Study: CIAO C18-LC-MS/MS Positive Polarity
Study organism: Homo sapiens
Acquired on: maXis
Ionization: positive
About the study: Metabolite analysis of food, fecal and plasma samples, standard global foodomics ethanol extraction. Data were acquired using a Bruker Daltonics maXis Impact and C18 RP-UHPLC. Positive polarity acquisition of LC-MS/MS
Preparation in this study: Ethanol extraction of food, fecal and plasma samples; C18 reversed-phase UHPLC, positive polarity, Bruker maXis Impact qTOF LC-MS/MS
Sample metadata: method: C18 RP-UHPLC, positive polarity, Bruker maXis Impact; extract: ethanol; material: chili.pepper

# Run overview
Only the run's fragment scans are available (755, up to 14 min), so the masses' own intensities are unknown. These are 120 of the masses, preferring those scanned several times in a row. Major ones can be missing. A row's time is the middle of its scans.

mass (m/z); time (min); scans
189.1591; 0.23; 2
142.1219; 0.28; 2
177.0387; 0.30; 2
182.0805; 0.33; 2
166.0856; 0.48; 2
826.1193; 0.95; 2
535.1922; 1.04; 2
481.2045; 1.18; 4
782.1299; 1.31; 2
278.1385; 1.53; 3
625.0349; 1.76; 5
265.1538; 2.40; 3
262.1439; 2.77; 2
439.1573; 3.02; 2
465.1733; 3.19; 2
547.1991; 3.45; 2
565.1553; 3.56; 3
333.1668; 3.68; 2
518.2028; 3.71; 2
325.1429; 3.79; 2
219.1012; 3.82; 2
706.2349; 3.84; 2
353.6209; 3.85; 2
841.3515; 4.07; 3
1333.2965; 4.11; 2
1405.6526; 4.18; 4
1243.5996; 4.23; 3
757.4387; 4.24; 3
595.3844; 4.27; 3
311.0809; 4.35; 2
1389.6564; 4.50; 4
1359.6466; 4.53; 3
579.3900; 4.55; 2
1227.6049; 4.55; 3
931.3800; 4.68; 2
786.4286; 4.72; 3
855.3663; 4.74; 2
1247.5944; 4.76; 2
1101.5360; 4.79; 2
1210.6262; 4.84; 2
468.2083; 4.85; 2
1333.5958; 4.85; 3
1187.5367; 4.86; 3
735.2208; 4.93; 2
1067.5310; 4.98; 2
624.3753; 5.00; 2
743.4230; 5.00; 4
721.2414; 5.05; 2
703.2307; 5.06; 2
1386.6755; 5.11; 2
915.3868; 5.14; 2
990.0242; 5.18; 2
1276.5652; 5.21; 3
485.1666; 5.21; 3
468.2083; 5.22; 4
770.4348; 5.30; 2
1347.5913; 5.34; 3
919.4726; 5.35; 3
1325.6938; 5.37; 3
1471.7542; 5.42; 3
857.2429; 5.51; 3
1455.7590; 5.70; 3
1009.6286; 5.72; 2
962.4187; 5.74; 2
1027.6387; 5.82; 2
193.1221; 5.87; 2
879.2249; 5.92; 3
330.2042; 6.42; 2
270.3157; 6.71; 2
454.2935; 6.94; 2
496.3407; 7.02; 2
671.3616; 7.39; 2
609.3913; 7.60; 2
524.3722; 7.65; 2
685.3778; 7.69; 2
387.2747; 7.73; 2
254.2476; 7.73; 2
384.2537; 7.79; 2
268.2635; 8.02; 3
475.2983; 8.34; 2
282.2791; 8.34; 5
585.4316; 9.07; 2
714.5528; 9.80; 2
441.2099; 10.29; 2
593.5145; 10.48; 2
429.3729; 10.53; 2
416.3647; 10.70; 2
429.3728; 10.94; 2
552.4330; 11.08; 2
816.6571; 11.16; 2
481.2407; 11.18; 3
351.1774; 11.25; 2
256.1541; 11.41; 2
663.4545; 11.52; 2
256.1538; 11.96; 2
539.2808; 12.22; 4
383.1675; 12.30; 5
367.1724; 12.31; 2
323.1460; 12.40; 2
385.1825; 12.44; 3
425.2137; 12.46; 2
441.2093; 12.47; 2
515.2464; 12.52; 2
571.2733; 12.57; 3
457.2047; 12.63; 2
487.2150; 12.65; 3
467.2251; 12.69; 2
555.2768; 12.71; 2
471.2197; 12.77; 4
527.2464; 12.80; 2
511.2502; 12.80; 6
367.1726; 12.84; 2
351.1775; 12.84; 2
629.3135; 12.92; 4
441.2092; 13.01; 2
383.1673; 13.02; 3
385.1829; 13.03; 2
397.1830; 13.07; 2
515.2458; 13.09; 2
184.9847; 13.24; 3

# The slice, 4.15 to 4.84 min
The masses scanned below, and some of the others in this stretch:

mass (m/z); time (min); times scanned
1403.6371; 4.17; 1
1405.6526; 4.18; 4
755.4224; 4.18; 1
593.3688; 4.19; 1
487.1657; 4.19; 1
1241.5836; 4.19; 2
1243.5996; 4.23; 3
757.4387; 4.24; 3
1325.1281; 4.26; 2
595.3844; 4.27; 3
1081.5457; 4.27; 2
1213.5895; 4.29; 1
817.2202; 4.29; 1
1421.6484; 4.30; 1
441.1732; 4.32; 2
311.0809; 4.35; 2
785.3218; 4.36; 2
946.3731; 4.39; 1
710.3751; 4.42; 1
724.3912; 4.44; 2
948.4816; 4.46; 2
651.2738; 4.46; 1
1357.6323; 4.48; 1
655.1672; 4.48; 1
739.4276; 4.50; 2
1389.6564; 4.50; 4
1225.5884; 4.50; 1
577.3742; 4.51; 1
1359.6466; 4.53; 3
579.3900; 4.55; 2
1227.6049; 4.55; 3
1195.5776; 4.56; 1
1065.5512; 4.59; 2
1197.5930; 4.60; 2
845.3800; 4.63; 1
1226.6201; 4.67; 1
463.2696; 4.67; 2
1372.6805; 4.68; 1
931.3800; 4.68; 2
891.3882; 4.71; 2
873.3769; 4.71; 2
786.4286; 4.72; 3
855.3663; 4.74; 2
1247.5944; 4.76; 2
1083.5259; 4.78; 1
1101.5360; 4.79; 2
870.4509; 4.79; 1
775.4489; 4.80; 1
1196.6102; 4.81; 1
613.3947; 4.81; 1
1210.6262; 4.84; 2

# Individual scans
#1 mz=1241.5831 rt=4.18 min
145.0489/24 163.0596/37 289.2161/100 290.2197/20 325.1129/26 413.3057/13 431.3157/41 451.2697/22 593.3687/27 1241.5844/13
Assigned ions: 431.3157 C27H43O4+, 325.1129 C12H21O10+, 289.2161 C19H29O2+, 163.0596 C6H11O5+. The ion is C57H93O29+.

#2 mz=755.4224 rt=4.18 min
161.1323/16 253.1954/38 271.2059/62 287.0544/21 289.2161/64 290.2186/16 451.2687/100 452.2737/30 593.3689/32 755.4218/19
Mass differences fit C6H10O5 to 593.3689. Peaks explained: 451.2687 C25H39O7+, 289.2161 C19H29O2+, 271.2059 C19H27O+, 253.1954 C19H25+. Best ion formula, uncertain: C39H63O14+. Class: Steroids and steroid derivatives.

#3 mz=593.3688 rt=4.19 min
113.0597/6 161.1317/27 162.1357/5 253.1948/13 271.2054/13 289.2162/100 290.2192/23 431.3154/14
Assigned ions: 431.3154 C27H43O4+, 289.2162 C19H29O2+, 271.2054 C19H27O+, 253.1948 C19H25+, 161.1317 C12H17+, 113.0597 C6H9O2+. The ion is C33H53O9+.

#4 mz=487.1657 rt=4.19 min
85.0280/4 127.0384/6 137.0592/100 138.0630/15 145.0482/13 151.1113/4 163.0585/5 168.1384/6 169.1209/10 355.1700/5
Fragments: 169.1209 C10H17O2+, 145.0482 C6H9O4+, 137.0592 C8H9O2+. The ion is C18H31O15+.

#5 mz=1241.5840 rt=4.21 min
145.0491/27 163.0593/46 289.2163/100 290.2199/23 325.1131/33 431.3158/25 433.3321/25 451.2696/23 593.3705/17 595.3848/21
Peaks explained: 433.3321 C27H45O4+, 431.3158 C27H43O4+, 325.1131 C12H21O10+, 289.2163 C19H29O2+, 163.0593 C6H11O5+, 145.0491 C6H9O4+. The ion is C57H93O29+.

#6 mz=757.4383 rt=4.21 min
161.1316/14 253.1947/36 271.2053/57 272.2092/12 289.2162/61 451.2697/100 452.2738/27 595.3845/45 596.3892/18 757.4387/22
Fragment formulas: 595.3845 C33H55O9+, 451.2697 C25H39O7+, 289.2162 C19H29O2+, 271.2053 C19H27O+. The ion is C39H65O14+. Class: Steroids and steroid derivatives.

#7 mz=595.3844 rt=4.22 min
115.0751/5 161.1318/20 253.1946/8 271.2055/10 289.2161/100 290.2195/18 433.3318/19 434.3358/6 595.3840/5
Assigned ions: 433.3318 C27H45O4+, 289.2161 C19H29O2+, 271.2055 C19H27O+, 161.1318 C12H17+. Ion C33H55O9+, likely [M+H]+ of C33H54O9; structure open.

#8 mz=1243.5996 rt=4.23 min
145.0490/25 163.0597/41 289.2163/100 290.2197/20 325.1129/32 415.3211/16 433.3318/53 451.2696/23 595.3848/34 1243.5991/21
Fragments: 433.3318 C27H45O4+, 289.2163 C19H29O2+. Tentatively CC1CCC2(OC1)OC1CC3C4CCC5CC(OC6OC(CO)C(O)C(OC7OC(CO)C(OC8OC(CO)C(O)C(OC9OC(CO)C(O)C(O)C9O)C8OC8OC(CO)C(O)C(O)C8O)C(O)C7O)C6O)C(O)CC5(C)C4CCC3(C)C1C2C or a related isomer (C57H94O29, [M+H]+).

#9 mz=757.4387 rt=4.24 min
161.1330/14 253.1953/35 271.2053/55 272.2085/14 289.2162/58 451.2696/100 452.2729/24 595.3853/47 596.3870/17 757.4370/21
Assigned product ions: 451.2696 C25H39O7+, 289.2162 C19H29O2+. The ion is C39H65O14+.

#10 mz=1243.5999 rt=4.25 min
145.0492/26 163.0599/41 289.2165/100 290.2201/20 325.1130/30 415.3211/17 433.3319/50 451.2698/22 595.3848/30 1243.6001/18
Peaks explained: 433.3319 C27H45O4+, 289.2165 C19H29O2+, 163.0599 C6H11O5+. Tentatively CC1CCC2(OC1)OC1CC3C4CCC5CC(OC6OC(CO)C(O)C(OC7OC(CO)C(OC8OC(CO)C(O)C(OC9OC(CO)C(O)C(O)C9O)C8OC8OC(CO)C(O)C(O)C8O)C(O)C7O)C6O)C(O)CC5(C)C4CCC3(C)C1C2C or a related isomer (C57H94O29, [M+H]+).

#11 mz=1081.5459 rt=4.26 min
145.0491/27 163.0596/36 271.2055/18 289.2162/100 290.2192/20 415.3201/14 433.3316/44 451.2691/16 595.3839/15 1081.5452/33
Fragment formulas: 433.3316 C27H45O4+, 289.2162 C19H29O2+, 163.0596 C6H11O5+. The ion is C51H85O24+. Class: Steroids and steroid derivatives.

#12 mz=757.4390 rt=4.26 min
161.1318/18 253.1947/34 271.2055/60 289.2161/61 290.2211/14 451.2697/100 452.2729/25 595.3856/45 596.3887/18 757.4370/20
The ion is C39H65O14+.

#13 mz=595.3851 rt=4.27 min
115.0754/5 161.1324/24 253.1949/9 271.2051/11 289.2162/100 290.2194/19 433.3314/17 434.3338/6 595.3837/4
Assigned ions: 433.3314 C27H45O4+, 289.2162 C19H29O2+, 271.2051 C19H27O+, 253.1949 C19H25+, 161.1324 C12H17+, 115.0754 C6H11O2+. Ion C33H55O9+, likely [M+H]+ of C33H54O9; structure open.

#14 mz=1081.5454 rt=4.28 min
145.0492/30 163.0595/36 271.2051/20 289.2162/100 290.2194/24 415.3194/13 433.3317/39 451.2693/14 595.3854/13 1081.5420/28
Assigned product ions: 433.3317 C27H45O4+, 289.2162 C19H29O2+. The ion is C51H85O24+.

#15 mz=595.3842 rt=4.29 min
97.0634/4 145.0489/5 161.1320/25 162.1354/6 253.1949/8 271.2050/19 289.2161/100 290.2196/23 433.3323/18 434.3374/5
Assigned product ions: 289.2161 C19H29O2+, 271.2050 C19H27O+, 161.1320 C12H17+. Ion C33H55O9+, likely [M+H]+ of C33H54O9; structure open.

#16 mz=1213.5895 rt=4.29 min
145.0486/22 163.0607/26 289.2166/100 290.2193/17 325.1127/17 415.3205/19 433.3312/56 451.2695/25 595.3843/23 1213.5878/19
Fragments: 433.3312 C27H45O4+, 289.2166 C19H29O2+. Tentatively CC1CCC2(OC1)OC1CC3C4CCC5CC(OC6OC(CO)C(OC7OC(CO)C(O)C(OC8OCC(O)C(O)C8O)C7OC7OC(CO)C(OC8OC(CO)C(O)C(O)C8O)C(O)C7O)C(O)C6O)C(O)CC5(C)C4CCC3(C)C1C2C or a related isomer (C56H92O28, [M+H]+).

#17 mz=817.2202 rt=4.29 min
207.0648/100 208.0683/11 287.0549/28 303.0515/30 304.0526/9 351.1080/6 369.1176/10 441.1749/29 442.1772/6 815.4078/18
Peaks explained: 441.1749 C21H29O10+, 303.0515 C15H11O7+, 287.0549 C15H11O6+, 207.0648 C11H11O4+. Ion C38H41O20+, likely [M+H]+ of C38H40O20; structure open.
Candidates for C38H40O20 [M+H]+, with the chance of each: COc1cc(C=CC(=O)OC2C(OC3C(CO)OC(Oc4c(-c5ccc(O)cc5)oc5cc(O)cc(O)c5c4=O)C(O)C3O)OC(CO)C(O)C2O)cc(OC)c1O: 0.14; COc1cc(C=CC(=O)OC2C(Oc3c(-c4ccc(OC5OC(CO)C(O)C(O)C5O)cc4)oc4cc(O)cc(O)c4c3=O)OC(CO)C(O)C2O)cc(OC)c1O: 0.07; COc1cc(C=CC(=O)OCC2OC(Oc3cc(O)c4c(=O)c(OC5OC(CO)C(O)C(O)C5O)c(-c5ccc(O)cc5)oc4c3)C(O)C(O)C2O)cc(OC)c1O: 0.07; COc1cc(C=CC(=O)OCC2OC(Oc3c(-c4ccc(O)cc4)oc4cc(OC5OC(CO)C(O)C(O)C5O)cc(O)c4c3=O)C(O)C(O)C2O)cc(OC)c1O: 0.06; COc1cc(C=CC(=O)OC2C(Oc3c(-c4ccc(O)c(O)c4)oc4cc(O)cc(O)c4c3=O)OC(COC3OC(C)C(O)C(O)C3O)C(O)C2O)cc(OC)c1O: 0.05; other: 0.61

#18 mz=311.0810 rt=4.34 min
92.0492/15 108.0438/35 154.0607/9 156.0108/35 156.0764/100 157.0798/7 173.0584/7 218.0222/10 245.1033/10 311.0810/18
Assigned ions: 156.0764 C6H10N3O2+, 156.0108 C6H6NO2S+, 108.0438 C6H6NO+, 92.0492 C6H6N+. [M+H]+ of C12H14N4O4S, probably Sulfadimethoxine, COc1cc(NS(=O)(=O)c2ccc(N)cc2)nc(OC)n1.
Candidates for C12H14N4O4S [M+H]+, with the chance of each: Sulfadimethoxine, COc1cc(NS(=O)(=O)c2ccc(N)cc2)nc(OC)n1: 0.79; sulphamoprine, COc1cc(OC)nc(NS(=O)(=O)c2ccc(N)cc2)n1: 0.09; Sulfadoxine, COc1ncnc(NS(=O)(=O)c2ccc(N)cc2)c1OC: 0.05; other: 0.07

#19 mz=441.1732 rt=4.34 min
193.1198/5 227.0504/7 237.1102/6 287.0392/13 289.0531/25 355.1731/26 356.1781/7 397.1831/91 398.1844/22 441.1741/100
Mass differences fit CO2 to 397.1831, C3H2O3 to 355.1731. Fragments: 397.1831 C18H30NaO8+, 287.0392 C11H11O9+, 227.0504 C8H12NaO6+. Ion C19H30NaO10+, likely [M+Na]+ of C19H30O10; structure open.

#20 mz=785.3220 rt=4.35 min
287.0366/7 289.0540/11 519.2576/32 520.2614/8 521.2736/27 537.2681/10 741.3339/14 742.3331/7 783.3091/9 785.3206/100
Mass differences fit CO2 to 741.3339. Ion C35H54NaO18+, likely [M+Na]+ of C35H54O18; structure open.

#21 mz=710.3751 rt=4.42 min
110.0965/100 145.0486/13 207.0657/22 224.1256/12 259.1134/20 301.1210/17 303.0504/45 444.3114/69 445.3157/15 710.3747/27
Low-mass fragments fit 110.0965 C7H12N+. Formula: undetermined. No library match.

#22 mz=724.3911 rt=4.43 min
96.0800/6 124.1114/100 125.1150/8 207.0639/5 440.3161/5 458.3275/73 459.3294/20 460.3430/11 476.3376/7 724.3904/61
Assigned product ions: 460.3430 C28H46NO4+, 458.3275 C28H44NO4+, 124.1114 C8H14N+. Best ion formula, uncertain: C37H58NO13+.

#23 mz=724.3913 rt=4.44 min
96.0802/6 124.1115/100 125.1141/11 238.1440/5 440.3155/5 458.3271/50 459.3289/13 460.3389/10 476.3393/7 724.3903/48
Peaks explained: 458.3271 C28H44NO4+, 124.1115 C8H14N+. Best ion formula, uncertain: C37H58NO13+.

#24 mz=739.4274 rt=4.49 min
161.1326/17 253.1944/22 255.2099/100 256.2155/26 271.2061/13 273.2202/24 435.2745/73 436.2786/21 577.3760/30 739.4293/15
Mass differences fit C6H10O5 to 577.3760. Fragments: 435.2745 C25H39O6+, 255.2099 C19H27+. Best ion formula, uncertain: C39H63O13+.

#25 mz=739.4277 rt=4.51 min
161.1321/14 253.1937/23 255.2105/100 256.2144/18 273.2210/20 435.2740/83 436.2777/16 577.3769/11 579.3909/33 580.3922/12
Mass differences fit C6H10O5 to 577.3769. Peaks explained: 579.3909 C33H55O8+, 435.2740 C25H39O6+, 255.2105 C19H27+, 253.1937 C19H25+. Best ion formula, uncertain: C39H63O13+. Class: Steroids and steroid derivatives.

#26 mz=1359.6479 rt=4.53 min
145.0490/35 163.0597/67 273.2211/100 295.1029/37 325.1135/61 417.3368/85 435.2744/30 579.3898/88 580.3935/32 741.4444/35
Formula: undetermined. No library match.

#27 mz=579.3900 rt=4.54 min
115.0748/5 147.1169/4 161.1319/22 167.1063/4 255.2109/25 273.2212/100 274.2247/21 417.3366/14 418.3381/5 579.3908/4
Mass differences fit C6H10O5 to 417.3366. Fragment formulas: 273.2212 C19H29O+, 255.2109 C19H27+. Likely Timosaponin a1, CC1CCC2(OC1)OC1CC3C4CCC5CC(OC6OC(CO)C(O)C(O)C6O)CCC5(C)C4CCC3(C)C1C2C or a close isomer (C33H54O8, [M+H]+).
Candidates, with the chance of each: Timosaponin a1, CC1CCC2(OC1)OC1CC3C4CCC5CC(OC6OC(CO)C(O)C(O)C6O)CCC5(C)C4CCC3(C)C1C2C as [M+H]+: 0.13; Asparagoside B, CC(CCC1(O)OC2CC3C4CCC5CC(O)CCC5(C)C4CCC3(C)C2C1C)COC1OC(CO)C(O)C(O)C1O as [M+H-H2O]+: 0.07; other: 0.80

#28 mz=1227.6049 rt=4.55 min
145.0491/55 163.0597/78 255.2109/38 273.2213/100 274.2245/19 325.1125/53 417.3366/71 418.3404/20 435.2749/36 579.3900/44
Fragment formulas: 417.3366 C27H45O3+, 325.1125 C12H21O10+, 273.2213 C19H29O+, 255.2109 C19H27+, 163.0597 C6H11O5+, 145.0491 C6H9O4+. Tentatively CC(CCC1(O)OC2CC3C4CCC5CC(OC6OC(CO)C(OC7OC(CO)C(O)C(OC8OC(CO)C(O)C(O)C8O)C7OC7OC(CO)C(O)C(O)C7O)C(O)C6O)CCC5(C)C4CCC3(C)C2C1C)COC1OC(CO)C(O)C(O)C1O or a related isomer (C57H96O29, [M+H-H2O]+). Class: Steroids and steroid derivatives.

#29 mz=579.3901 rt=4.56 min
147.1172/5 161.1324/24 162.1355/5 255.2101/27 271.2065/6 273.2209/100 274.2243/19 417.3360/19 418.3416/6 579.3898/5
Mass differences fit C6H10O5 to 417.3360. Fragments: 417.3360 C27H45O3+, 273.2209 C19H29O+, 255.2101 C19H27+, 161.1324 C12H17+. Likely Timosaponin a1, CC1CCC2(OC1)OC1CC3C4CCC5CC(OC6OC(CO)C(O)C(O)C6O)CCC5(C)C4CCC3(C)C1C2C or a close isomer (C33H54O8, [M+H]+).
Candidates, with the chance of each: Timosaponin a1, CC1CCC2(OC1)OC1CC3C4CCC5CC(OC6OC(CO)C(O)C(O)C6O)CCC5(C)C4CCC3(C)C1C2C as [M+H]+: 0.13; Asparagoside B, CC(CCC1(O)OC2CC3C4CCC5CC(O)CCC5(C)C4CCC3(C)C2C1C)COC1OC(CO)C(O)C(O)C1O as [M+H-H2O]+: 0.07; other: 0.80

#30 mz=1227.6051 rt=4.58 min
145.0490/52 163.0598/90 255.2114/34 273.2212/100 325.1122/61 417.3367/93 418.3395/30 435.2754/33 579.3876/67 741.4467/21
Fragments: 417.3367 C27H45O3+, 273.2212 C19H29O+, 163.0598 C6H11O5+. Tentatively CC(CCC1(O)OC2CC3C4CCC5CC(OC6OC(CO)C(OC7OC(CO)C(O)C(OC8OC(CO)C(O)C(O)C8O)C7OC7OC(CO)C(O)C(O)C7O)C(O)C6O)CCC5(C)C4CCC3(C)C2C1C)COC1OC(CO)C(O)C(O)C1O or a related isomer (C57H96O29, [M+H-H2O]+). Class: Steroids and steroid derivatives.

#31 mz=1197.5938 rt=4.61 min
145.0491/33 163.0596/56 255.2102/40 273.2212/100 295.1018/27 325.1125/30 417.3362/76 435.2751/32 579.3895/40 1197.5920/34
Fragments: 435.2751 C25H39O6+, 417.3362 C27H45O3+, 273.2212 C19H29O+, 255.2102 C19H27+, 163.0596 C6H11O5+, 145.0491 C6H9O4+. Tentatively CC1CCC2(OC1)OC1CC3C4CCC5CC(OC6OC(CO)C(OC7OC(CO)C(O)C(OC8OC(CO)C(O)C(OC9OCC(O)C(O)C9O)C8O)C7OC7OC(CO)C(O)C(O)C7O)C(O)C6O)CCC5(C)C4CCC3(C)C1C2C or a related isomer (C56H92O27, [M+H]+). Class: Steroids and steroid derivatives.

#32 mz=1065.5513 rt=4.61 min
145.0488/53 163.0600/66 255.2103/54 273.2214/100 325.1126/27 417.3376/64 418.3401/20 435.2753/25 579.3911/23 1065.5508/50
Fragment formulas: 417.3376 C27H45O3+, 273.2214 C19H29O+, 255.2103 C19H27+, 163.0600 C6H11O5+. The ion is C51H85O23+.

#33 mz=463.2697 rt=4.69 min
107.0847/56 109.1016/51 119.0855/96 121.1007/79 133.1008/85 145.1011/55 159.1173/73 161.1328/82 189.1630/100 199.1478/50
Peaks explained: 189.1630 C14H21+, 133.1008 C10H13+, 119.0855 C9H11+. Best ion formula, uncertain: C26H39O7+.

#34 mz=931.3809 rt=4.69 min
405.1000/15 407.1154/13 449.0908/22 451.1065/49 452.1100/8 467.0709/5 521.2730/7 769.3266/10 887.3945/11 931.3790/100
Mass differences fit C6H10O5 to 769.3266. Best ion formula, uncertain: C41H64NaO22+.

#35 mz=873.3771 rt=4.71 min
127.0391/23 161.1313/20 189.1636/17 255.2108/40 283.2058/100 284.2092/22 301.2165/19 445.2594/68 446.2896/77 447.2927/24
Assigned ions: 283.2058 C20H27O+, 255.2108 C19H27+, 161.1313 C12H17+, 127.0391 C6H7O3+. Best ion formula, uncertain: C41H61O20+.

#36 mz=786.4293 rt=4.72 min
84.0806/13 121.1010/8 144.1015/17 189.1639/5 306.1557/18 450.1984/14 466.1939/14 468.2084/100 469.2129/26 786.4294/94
Low-mass fragments fit 121.1010 C9H13+, 84.0806 C5H10N+. Formula: undetermined. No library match.

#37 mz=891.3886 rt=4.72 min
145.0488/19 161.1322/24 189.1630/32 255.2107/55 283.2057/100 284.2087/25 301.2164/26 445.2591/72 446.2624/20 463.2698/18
Fragments: 301.2164 C20H29O2+, 283.2057 C20H27O+, 255.2107 C19H27+, 189.1630 C14H21+, 161.1322 C12H17+, 145.0488 C6H9O4+. Tentatively C=C1CC23CCC4C(C)(C(=O)OC5OC(COC(=O)CC(=O)O)C(O)C(O)C5O)CCCC4(C)C2CCC1(OC1OC(CO)C(O)C(O)C1OC1OC(CO)C(O)C(O)C1O)C3 or a related isomer (C41H62O21, [M+H]+). Class: Prenol lipids.
Candidates for C41H62O21 [M+H]+, with the chance of each: C=C1CC23CCC4C(C)(C(=O)OC5OC(COC(=O)CC(=O)O)C(O)C(O)C5O)CCCC4(C)C2CCC1(OC1OC(CO)C(O)C(O)C1OC1OC(CO)C(O)C(O)C1O)C3: 0.18; C=C1CC23CCC4C(C)(C(=O)OC5OC(CO)C(O)C(O)C5O)CCCC4(C)C2CCC1(OC1OC(CO)C(O)C(O)C1OC1OC(COC(=O)CC(=O)O)C(O)C(O)C1O)C3: 0.08; other: 0.74

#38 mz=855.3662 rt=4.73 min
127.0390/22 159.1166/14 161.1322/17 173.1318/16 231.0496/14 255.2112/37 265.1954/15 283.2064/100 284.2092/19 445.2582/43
Elutes with scan 37, and the two masses fit one molecule, C41H62O21, as [M+H]+ there and [M+H-2H2O]+ here. From this scan alone: Low-mass fragments fit 173.1318 C13H17+, 161.1322 C12H17+, 159.1166 C12H15+. Formula: undetermined. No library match.

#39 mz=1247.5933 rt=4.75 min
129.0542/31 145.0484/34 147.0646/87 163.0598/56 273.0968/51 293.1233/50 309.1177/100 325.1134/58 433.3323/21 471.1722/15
Tentatively C=CC(C)(CCC=C(C)CCC=C(C)CCC=C(C)COC1OC(COC2OC(C)C(O)C(O)C2O)C(OC2OC(C)C(OC3OC(CO)C(O)C(O)C3O)C(O)C2O)C(O)C1O)OC1OC(CO)C(O)C(O)C1OC1OC(CO)C(O)C(O)C1O or a related isomer (C56H94O30, [M+H]+). Class: Prenol lipids.

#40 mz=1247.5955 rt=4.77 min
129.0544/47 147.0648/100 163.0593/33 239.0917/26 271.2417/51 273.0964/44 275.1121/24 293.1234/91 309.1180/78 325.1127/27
Fragment formulas: 309.1180 C12H21O9+, 293.1234 C12H21O8+, 147.0648 C6H11O4+. Tentatively C=CC(C)(CCC=C(C)CCC=C(C)CCC=C(C)COC1OC(COC2OC(C)C(O)C(O)C2O)C(OC2OC(C)C(OC3OC(CO)C(O)C(O)C3O)C(O)C2O)C(O)C1O)OC1OC(CO)C(O)C(O)C1OC1OC(CO)C(O)C(O)C1O or a related isomer (C56H94O30, [M+H]+). Class: Prenol lipids.

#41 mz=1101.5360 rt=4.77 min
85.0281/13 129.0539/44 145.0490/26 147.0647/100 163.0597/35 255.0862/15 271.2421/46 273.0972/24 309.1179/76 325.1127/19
Fragment formulas: 309.1179 C12H21O9+, 147.0647 C6H11O4+. Ion C50H85O26+, likely [M+H]+ of C50H84O26; structure open.
Candidates for C50H84O26 [M+H]+, with the chance of each: C=CC(C)(CCC=C(C)CCC=C(C)CCC=C(C)COC1OC(COC2OC(C)C(O)C(O)C2O)C(O)C(O)C1OC1OC(CO)C(O)C(O)C1O)OC1OC(CO)C(O)C(O)C1OC1OC(CO)C(O)C(O)C1O: 0.20; Capsianoside III, C=CC(C)(CCC=C(C)CCC=C(C)CCC=C(C)COC1OC(CO)C(O)C(O)C1OC1OC(COC2OC(C)C(O)C(O)C2O)C(O)C(O)C1O)OC1OC(CO)C(O)C(O)C1OC1OC(CO)C(O)C(O)C1O: 0.17; C=CC(C)(CCC=C(C)CCC=C(C)CCC=C(C)COC1OC(COC2OC(C)C(O)C(O)C2O)C(O)C(O)C1OC1OC(CO)C(O)C(O)C1O)OC1OC(CO)C(OC2OC(CO)C(O)C(O)C2O)C(O)C1O: 0.05; C=CC(C)(CCC=C(C)CCC=C(C)C(O)CC=C(C)COC1OC(COC2OC(C)C(O)C(O)C2O)C(OC2OC(C)C(O)C(O)C2O)C(O)C1O)OC1OC(CO)C(O)C(O)C1OC1OC(CO)C(O)C(O)C1O: 0.04; other: 0.54

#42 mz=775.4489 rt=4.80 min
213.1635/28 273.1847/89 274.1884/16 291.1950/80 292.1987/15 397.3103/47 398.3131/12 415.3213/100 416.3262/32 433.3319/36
Assigned ions: 415.3213 C27H43O3+, 273.1847 C18H25O2+. Best ion formula, uncertain: C39H67O15+.

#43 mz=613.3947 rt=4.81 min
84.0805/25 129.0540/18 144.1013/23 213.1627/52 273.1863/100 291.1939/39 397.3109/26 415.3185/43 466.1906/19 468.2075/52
Low-mass fragments fit 84.0805 C5H10N+. Commonly read as 84.0805 (lysine or pipecolate immonium), though other structures fit. Formula: undetermined. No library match.

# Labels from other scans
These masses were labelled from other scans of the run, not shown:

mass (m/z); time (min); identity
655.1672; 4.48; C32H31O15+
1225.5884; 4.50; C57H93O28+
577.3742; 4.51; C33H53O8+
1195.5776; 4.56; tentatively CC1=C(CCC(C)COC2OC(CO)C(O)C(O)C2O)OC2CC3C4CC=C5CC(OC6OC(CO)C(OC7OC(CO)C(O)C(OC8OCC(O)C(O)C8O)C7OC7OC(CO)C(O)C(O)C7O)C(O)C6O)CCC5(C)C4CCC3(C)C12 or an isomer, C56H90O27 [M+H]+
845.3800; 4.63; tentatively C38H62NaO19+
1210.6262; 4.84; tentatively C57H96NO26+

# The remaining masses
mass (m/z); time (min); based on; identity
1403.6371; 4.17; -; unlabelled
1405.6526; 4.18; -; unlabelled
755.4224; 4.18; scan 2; tentatively C39H63O14+
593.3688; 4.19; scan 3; C33H53O9+
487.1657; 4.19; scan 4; C18H31O15+
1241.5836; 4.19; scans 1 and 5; C57H93O29+
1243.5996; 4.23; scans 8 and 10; tentatively CC1CCC2(OC1)OC1CC3C4CCC5CC(OC6OC(CO)C(O)C(OC7OC(CO)C(OC8OC(CO)C(O)C(OC9OC(CO)C(O)C(O)C9O)C8OC8OC(CO)C(O)C(O)C8O)C(O)C7O)C6O)C(O)CC5(C)C4CCC3(C)C1C2C or an isomer, C57H94O29 [M+H]+
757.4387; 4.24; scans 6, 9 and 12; C39H65O14+
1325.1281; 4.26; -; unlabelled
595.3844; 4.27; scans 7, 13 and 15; probably C33H54O9 [M+H]+
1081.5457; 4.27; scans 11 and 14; C51H85O24+
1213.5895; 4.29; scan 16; tentatively CC1CCC2(OC1)OC1CC3C4CCC5CC(OC6OC(CO)C(OC7OC(CO)C(O)C(OC8OCC(O)C(O)C8O)C7OC7OC(CO)C(OC8OC(CO)C(O)C(O)C8O)C(O)C7O)C(O)C6O)C(O)CC5(C)C4CCC3(C)C1C2C or an isomer, C56H92O28 [M+H]+
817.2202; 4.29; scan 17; probably C38H40O20 [M+H]+
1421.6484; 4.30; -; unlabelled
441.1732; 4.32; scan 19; probably C19H30O10 [M+Na]+
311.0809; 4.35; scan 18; likely Sulfadimethoxine, C12H14N4O4S [M+H]+, often an added standard
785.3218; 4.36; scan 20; probably C35H54O18 [M+Na]+
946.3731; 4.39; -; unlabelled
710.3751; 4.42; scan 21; unlabelled
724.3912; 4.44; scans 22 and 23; tentatively C37H58NO13+
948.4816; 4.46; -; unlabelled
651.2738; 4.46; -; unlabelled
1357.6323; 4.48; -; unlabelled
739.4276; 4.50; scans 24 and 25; tentatively C39H63O13+
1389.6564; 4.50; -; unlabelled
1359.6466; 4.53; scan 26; unlabelled
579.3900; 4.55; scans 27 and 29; likely Timosaponin a1 or an isomer, C33H54O8 [M+H]+
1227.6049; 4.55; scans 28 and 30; tentatively CC(CCC1(O)OC2CC3C4CCC5CC(OC6OC(CO)C(OC7OC(CO)C(O)C(OC8OC(CO)C(O)C(O)C8O)C7OC7OC(CO)C(O)C(O)C7O)C(O)C6O)CCC5(C)C4CCC3(C)C2C1C)COC1OC(CO)C(O)C(O)C1O or an isomer, C57H96O29 [M+H-H2O]+
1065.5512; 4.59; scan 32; C51H85O23+
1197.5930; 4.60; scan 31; tentatively CC1CCC2(OC1)OC1CC3C4CCC5CC(OC6OC(CO)C(OC7OC(CO)C(O)C(OC8OC(CO)C(O)C(OC9OCC(O)C(O)C9O)C8O)C7OC7OC(CO)C(O)C(O)C7O)C(O)C6O)CCC5(C)C4CCC3(C)C1C2C or an isomer, C56H92O27 [M+H]+
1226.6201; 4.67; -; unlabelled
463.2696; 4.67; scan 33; tentatively C26H39O7+
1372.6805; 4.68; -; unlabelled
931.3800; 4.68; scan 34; tentatively C41H64NaO22+
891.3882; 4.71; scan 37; tentatively C=C1CC23CCC4C(C)(C(=O)OC5OC(COC(=O)CC(=O)O)C(O)C(O)C5O)CCCC4(C)C2CCC1(OC1OC(CO)C(O)C(O)C1OC1OC(CO)C(O)C(O)C1O)C3 or an isomer, C41H62O21 [M+H]+
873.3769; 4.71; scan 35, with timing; probably [M+H-H2O]+ of the molecule that gives 891.3882 (C41H62O21)
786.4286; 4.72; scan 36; unlabelled
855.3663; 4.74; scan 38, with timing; probably [M+H-2H2O]+ of the molecule that gives 891.3882 (C41H62O21)
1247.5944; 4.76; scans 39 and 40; tentatively C=CC(C)(CCC=C(C)CCC=C(C)CCC=C(C)COC1OC(COC2OC(C)C(O)C(O)C2O)C(OC2OC(C)C(OC3OC(CO)C(O)C(O)C3O)C(O)C2O)C(O)C1O)OC1OC(CO)C(O)C(O)C1OC1OC(CO)C(O)C(O)C1O or an isomer, C56H94O30 [M+H]+
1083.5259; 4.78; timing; probably [M+H-H2O]+ of the molecule that gives 1101.5360 (C50H84O26)
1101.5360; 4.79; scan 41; probably C50H84O26 [M+H]+
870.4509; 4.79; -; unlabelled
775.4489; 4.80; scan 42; tentatively C39H67O15+
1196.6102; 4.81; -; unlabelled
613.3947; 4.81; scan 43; unlabelled

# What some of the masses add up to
- At 4.71 min, 3 masses probably come from one molecule, tentatively C=C1CC23CCC4C(C)(C(=O)OC5OC(COC(=O)CC(=O)O)C(O)C(O)C5O)CCCC4(C)C2CCC1(OC1OC(CO)C(O)C(O)C1OC1OC(CO)C(O)C(O)C1O)C3 or an isomer (C41H62O21): 891.3882 [M+H]+, 873.3769 [M+H-H2O]+ and 855.3663 [M+H-2H2O]+.
- At 4.79 min, 2 masses probably come from one molecule, C50H84O26: 1101.5360 [M+H]+ and 1083.5259 [M+H-H2O]+.